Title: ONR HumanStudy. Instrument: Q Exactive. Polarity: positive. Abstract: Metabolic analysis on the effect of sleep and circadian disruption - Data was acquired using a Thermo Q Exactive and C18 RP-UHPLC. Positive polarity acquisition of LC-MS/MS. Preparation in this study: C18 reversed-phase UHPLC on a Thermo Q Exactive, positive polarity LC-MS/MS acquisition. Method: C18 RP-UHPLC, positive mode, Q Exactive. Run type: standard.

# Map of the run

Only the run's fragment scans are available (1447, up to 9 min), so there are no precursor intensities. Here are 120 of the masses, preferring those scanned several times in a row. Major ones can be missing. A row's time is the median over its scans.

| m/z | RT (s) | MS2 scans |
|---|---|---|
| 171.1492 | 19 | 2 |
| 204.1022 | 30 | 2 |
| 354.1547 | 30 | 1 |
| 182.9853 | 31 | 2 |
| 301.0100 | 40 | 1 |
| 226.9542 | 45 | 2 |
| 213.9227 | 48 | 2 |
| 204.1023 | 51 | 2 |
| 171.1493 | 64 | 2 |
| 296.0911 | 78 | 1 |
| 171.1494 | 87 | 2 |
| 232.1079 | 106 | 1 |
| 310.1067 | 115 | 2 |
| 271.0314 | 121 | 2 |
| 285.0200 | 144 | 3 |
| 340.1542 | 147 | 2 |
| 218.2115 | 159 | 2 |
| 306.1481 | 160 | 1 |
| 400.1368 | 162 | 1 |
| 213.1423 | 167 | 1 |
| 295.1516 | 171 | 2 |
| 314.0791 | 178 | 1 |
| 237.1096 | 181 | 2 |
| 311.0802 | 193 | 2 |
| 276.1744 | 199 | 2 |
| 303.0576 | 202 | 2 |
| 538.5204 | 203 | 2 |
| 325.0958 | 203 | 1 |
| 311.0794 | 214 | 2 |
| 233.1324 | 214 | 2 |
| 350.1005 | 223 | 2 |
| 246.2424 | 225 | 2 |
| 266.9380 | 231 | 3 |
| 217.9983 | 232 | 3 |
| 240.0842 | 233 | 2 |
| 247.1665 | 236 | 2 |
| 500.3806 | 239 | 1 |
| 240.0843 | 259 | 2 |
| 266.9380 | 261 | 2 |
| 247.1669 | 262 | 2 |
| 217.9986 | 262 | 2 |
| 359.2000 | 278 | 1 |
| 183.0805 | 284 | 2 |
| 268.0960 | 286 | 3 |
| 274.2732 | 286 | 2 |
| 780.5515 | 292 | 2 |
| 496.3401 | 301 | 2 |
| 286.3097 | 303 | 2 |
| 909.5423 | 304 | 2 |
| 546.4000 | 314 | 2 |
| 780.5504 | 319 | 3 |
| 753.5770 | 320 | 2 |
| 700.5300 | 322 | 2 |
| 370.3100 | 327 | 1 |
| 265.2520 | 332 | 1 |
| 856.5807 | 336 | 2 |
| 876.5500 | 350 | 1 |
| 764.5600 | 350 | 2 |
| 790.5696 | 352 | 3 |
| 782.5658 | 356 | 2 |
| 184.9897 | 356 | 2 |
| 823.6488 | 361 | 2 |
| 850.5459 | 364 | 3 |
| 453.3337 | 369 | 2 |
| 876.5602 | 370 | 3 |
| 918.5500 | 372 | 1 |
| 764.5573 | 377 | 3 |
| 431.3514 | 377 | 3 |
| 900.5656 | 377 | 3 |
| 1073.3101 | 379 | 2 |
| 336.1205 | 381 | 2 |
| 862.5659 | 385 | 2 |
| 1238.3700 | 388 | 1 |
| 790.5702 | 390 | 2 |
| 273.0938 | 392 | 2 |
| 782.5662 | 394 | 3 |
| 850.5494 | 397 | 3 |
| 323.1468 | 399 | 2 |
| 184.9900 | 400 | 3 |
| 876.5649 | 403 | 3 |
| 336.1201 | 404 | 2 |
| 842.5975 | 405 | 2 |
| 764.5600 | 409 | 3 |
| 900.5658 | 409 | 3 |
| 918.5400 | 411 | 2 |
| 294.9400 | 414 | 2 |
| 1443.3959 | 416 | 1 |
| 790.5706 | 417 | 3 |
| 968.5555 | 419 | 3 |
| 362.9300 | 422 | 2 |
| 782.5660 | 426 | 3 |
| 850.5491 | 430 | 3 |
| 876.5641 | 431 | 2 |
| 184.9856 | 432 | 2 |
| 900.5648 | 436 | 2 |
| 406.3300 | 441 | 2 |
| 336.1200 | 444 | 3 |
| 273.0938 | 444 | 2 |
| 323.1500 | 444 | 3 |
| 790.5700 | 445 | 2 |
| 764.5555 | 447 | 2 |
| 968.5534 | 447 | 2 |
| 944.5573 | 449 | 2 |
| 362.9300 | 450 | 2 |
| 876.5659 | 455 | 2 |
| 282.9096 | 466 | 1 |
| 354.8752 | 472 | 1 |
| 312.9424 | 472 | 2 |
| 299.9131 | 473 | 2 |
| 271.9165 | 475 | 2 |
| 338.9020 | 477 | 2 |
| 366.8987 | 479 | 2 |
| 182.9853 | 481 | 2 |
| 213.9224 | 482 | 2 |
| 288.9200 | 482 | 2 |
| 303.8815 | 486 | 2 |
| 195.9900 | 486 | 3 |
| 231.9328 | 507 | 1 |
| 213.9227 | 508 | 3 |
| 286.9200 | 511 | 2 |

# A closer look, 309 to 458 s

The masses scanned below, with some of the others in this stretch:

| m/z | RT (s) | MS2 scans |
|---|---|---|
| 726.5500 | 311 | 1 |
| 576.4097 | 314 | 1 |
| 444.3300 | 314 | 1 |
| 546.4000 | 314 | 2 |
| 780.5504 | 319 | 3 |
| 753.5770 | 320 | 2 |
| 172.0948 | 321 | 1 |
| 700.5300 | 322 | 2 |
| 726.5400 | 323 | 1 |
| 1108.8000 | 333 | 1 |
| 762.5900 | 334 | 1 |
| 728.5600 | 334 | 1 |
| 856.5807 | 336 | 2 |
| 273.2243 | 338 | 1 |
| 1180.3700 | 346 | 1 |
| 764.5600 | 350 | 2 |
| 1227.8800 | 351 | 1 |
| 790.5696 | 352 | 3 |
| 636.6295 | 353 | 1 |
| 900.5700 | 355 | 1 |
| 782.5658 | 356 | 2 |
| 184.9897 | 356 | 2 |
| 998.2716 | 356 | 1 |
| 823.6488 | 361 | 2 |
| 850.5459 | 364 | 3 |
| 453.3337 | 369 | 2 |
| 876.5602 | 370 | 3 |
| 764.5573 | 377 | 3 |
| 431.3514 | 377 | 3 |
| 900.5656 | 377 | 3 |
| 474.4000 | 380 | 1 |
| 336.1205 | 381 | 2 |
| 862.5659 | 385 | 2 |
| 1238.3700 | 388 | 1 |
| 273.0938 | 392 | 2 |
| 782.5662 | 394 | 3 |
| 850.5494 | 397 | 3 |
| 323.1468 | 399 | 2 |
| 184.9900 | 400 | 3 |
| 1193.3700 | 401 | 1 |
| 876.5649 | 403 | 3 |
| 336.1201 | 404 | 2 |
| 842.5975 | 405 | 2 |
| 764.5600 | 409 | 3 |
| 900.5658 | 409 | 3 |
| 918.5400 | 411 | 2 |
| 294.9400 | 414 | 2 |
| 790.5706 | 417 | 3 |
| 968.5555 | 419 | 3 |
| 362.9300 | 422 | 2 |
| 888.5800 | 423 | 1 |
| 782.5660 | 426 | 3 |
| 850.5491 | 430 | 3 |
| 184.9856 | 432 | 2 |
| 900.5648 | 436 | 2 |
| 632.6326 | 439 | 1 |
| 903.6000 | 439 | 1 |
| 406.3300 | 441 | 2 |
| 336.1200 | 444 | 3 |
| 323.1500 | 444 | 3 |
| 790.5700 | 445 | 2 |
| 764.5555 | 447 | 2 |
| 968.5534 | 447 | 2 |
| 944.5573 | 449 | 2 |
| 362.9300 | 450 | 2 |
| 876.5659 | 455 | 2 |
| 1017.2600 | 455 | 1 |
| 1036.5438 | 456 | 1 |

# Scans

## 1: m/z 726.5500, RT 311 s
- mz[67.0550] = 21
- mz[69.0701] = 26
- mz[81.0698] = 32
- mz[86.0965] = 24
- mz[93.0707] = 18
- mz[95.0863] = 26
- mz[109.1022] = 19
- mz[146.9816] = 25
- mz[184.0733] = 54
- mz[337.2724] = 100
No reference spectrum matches. No confident formula.

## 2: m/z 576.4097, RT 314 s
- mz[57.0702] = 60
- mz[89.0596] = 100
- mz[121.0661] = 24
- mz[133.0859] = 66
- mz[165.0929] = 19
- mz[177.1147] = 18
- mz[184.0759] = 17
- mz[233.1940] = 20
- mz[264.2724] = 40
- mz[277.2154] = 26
C30H58NO9+; most likely C30H54O9 as [M+NH4]+. No structure assigned.
Fragment ions: m/z 57.0702 C4H9+; m/z 89.0596 C4H9O2+; m/z 133.0859 C6H13O3+; m/z 177.1147 C11H15NO+•; m/z 184.0759 C12H10NO+; m/z 277.2154 C18H29O2+
Structure candidates for C30H54O9 [M+NH4]+, most likely first: Anapoe-X-114, CC(C)(C)CC(C)(C)c1ccc(OCCOCCOCCOCCOCCOCCOCCOCCO)cc1: 53%; CCCCCCCCc1ccc(OCCOCCOCCOCCOCCOCCOCCOCCO)cc1: 11%; other: 36%

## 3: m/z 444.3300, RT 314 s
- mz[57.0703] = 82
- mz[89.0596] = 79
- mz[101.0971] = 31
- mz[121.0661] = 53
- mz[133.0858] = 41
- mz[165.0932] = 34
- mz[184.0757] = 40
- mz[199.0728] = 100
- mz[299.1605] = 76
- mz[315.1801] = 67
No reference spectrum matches. No confident formula.

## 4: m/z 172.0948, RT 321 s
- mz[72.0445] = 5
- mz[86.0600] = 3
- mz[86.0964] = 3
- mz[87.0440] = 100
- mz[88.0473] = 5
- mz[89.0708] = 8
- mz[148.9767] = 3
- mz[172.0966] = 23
Tentative composition C8H14NO3+.
Fragment ions: m/z 72.0445 C3H6NO+; m/z 87.0440 C4H7O2+ (C4H7NO lost); m/z 172.0966 C8H14NO3+ precursor

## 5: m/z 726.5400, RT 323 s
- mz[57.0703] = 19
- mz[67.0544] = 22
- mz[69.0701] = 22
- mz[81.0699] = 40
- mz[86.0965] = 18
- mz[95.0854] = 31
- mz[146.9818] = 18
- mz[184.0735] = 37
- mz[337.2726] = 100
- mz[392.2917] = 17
Composition C41H77NO7P+; not identified further. Class: Glycerophospholipids.
Fragment ions: m/z 57.0703 C4H9+; m/z 67.0544 C5H7+; m/z 69.0701 C5H9+; m/z 81.0699 C6H9+; m/z 86.0965 C5H12N+; m/z 95.0854 C7H11+; m/z 184.0735 C5H15NO4P+; m/z 337.2726 C21H37O3+; m/z 392.2917 C20H43NO4P+

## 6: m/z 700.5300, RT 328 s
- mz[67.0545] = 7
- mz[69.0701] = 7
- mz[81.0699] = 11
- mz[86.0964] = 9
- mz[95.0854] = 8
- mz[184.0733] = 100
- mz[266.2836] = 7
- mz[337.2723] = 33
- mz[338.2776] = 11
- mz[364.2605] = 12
Composition C39H75NO7P+; not identified further. Class: Glycerophospholipids.
Fragment ions: m/z 67.0545 C5H7+; m/z 69.0701 C5H9+; m/z 81.0699 C6H9+; m/z 86.0964 C5H12N+; m/z 95.0854 C7H11+; m/z 184.0733 C5H15NO4P+; m/z 266.2836 C18H36N+; m/z 337.2723 C21H37O3+; m/z 364.2605 C18H39NO4P+

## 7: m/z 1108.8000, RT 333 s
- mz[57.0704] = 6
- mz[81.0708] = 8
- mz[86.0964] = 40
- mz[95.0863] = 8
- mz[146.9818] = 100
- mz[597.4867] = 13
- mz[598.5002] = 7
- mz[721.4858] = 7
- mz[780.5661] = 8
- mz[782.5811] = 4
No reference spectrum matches. No confident formula.

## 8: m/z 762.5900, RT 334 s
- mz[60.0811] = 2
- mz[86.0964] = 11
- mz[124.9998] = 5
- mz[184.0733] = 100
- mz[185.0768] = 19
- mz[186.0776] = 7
Probably PC 34:1, C42H82NO8P, as [M+H]+. The selected precursor is its M+2 isotope peak.

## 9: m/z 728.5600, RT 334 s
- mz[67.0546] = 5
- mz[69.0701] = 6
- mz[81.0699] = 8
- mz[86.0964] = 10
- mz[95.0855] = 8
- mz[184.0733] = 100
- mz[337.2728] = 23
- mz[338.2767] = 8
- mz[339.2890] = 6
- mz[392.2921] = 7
Tentative composition C41H79NO7P+.
Fragment ions: m/z 67.0546 C5H7+; m/z 69.0701 C5H9+; m/z 81.0699 C6H9+; m/z 86.0964 C5H12N+; m/z 95.0855 C7H11+; m/z 184.0733 C5H15NO4P+; m/z 337.2728 C21H37O3+; m/z 339.2890 C21H39O3+; m/z 392.2921 C20H43NO4P+

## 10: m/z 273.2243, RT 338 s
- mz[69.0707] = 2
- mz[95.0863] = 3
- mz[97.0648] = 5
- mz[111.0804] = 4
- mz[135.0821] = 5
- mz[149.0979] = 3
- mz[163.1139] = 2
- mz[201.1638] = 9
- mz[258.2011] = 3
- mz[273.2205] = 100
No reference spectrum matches. No confident formula.

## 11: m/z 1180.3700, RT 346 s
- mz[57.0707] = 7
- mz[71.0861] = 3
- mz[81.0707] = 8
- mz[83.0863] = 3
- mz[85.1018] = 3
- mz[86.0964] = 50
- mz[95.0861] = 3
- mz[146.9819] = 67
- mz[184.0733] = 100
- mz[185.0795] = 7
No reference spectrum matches. No confident formula.

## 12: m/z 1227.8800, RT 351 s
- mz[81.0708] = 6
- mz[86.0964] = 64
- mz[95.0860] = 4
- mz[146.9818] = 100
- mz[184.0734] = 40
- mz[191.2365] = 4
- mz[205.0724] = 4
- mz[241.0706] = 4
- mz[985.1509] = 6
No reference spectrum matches. No confident formula.

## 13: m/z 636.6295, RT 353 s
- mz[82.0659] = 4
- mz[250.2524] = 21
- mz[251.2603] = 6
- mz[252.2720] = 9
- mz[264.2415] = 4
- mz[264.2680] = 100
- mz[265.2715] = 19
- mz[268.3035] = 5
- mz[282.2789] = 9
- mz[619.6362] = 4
Level 3: Cer 18:1;O2/23:0 | C41H81NO3 | [M+H]+. Double-bond positions are not determined.
Fragment ions: m/z 82.0659 C5H8N+; m/z 250.2524 C17H32N+; m/z 264.2680 C18H34N+; m/z 282.2789 C18H36NO+

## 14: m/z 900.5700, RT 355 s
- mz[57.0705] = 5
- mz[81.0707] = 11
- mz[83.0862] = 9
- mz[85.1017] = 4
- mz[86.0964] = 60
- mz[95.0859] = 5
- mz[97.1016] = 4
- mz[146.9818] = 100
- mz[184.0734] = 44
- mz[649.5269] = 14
Composition C49H84NNaO10P+; not identified further. Another ion of the same compound would help confirm this.
Fragment ions: m/z 57.0705 C4H9+; m/z 81.0707 C6H9+; m/z 83.0862 C6H11+; m/z 85.1017 C6H13+; m/z 86.0964 C5H12N+; m/z 95.0859 C7H11+; m/z 146.9818 C2H5NaO4P+

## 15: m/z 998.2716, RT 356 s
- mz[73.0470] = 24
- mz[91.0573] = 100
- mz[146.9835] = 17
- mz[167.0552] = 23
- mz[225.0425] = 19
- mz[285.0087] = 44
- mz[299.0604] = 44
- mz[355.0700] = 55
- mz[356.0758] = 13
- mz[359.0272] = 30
Likely siloxane background ion.

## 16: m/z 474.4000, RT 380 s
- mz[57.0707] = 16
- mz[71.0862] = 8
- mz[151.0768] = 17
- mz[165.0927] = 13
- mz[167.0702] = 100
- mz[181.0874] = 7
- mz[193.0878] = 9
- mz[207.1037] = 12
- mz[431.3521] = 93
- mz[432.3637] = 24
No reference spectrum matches. No confident formula.

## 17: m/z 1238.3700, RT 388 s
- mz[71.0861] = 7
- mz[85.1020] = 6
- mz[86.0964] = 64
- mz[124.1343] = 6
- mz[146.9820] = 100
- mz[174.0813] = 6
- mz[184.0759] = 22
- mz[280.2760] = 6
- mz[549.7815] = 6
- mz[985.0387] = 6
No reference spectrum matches. No confident formula.

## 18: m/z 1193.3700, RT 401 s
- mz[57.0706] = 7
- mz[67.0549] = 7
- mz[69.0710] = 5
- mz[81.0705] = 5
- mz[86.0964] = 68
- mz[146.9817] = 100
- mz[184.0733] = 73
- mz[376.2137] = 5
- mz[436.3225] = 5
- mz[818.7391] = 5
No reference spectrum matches. No confident formula.

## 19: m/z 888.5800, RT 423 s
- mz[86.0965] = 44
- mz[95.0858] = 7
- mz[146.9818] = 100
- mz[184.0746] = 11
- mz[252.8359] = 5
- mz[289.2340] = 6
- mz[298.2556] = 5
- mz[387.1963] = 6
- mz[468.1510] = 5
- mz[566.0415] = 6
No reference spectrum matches. No confident formula.

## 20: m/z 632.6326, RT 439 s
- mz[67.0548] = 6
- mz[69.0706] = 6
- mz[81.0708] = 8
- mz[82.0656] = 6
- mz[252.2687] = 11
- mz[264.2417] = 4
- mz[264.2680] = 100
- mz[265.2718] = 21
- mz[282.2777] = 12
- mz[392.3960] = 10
[M+H-H2O]+ of Cer 18:1;O2/24:0, C42H83NO3 (rule-based lipid annotation).
Fragment ions: m/z 67.0548 C5H7+; m/z 69.0706 C5H9+; m/z 81.0708 C6H9+; m/z 82.0656 C5H8N+; m/z 252.2687 C17H34N+; m/z 264.2680 C18H34N+; m/z 282.2777 C18H36NO+

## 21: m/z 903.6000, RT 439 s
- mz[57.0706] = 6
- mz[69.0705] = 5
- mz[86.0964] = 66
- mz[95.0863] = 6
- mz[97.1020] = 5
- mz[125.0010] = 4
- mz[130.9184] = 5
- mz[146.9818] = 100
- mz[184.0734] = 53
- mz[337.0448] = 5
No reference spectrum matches. No confident formula.

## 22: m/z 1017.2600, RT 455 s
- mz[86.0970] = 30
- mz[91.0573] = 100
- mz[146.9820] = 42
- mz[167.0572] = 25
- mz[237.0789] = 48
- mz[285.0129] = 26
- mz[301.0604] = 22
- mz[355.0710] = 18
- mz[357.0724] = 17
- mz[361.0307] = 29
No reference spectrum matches. No confident formula.

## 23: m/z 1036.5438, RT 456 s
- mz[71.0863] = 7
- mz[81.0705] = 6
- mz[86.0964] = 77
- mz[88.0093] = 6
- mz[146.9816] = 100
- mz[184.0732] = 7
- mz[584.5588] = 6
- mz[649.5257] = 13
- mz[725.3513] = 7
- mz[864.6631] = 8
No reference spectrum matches. No confident formula.

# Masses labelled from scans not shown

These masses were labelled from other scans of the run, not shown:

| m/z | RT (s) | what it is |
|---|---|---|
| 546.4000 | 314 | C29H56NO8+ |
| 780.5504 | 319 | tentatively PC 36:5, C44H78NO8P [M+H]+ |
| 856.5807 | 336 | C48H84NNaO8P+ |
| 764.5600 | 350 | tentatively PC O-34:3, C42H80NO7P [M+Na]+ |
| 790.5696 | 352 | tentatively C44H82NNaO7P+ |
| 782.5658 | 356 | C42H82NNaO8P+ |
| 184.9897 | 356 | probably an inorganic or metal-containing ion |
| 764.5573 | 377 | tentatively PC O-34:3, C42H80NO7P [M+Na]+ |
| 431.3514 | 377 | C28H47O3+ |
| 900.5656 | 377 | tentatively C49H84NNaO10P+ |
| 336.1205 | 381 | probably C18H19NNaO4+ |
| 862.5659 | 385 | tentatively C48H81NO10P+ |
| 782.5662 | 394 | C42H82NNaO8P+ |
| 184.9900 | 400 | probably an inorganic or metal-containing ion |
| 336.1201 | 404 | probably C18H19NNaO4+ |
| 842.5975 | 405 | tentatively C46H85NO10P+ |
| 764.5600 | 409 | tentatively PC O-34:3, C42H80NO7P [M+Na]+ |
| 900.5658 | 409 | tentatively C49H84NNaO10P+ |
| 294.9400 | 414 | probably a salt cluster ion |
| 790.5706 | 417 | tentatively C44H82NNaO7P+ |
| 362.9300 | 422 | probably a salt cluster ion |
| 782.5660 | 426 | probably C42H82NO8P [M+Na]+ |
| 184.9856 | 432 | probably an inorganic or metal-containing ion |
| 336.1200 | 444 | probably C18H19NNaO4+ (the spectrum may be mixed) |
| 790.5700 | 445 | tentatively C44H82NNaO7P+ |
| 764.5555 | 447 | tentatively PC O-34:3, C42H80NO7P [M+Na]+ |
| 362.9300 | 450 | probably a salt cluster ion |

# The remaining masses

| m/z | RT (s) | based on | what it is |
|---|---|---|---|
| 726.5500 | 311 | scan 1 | unknown |
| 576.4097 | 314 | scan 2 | probably C30H54O9 [M+NH4]+ |
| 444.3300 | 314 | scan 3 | unknown |
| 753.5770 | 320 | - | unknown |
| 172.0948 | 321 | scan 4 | tentatively C8H14NO3+ |
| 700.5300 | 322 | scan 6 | C39H75NO7P+ |
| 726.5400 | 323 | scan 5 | C41H77NO7P+ |
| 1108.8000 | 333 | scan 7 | unknown |
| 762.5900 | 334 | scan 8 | perhaps an isotope peak of C42H83NO8P+ |
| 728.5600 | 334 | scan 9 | tentatively C41H79NO7P+ |
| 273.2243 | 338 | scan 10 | unknown |
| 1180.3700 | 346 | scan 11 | unknown |
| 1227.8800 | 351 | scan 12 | unknown |
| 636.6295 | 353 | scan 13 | Cer 18:1;O2/23:0, C41H81NO3 [M+H]+ |
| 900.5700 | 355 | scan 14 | probably C49H84NNaO10P+ |
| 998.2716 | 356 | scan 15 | probably a siloxane background ion |
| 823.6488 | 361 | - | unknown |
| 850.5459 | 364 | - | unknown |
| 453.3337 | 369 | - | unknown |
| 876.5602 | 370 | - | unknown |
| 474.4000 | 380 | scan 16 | unknown |
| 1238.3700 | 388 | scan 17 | unknown |
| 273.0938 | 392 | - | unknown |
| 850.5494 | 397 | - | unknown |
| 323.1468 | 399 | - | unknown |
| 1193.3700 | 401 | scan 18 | unknown |
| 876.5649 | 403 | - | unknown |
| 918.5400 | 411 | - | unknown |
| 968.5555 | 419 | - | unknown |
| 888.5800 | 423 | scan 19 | unknown |
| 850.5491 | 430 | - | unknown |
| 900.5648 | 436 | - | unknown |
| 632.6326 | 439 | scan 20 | Cer 18:1;O2/24:0, C42H83NO3 [M+H-H2O]+ |
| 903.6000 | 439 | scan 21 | unknown |
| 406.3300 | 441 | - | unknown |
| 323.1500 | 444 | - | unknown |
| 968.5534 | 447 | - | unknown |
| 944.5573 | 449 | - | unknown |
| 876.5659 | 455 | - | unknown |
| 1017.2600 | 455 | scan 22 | unknown |
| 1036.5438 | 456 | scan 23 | unknown |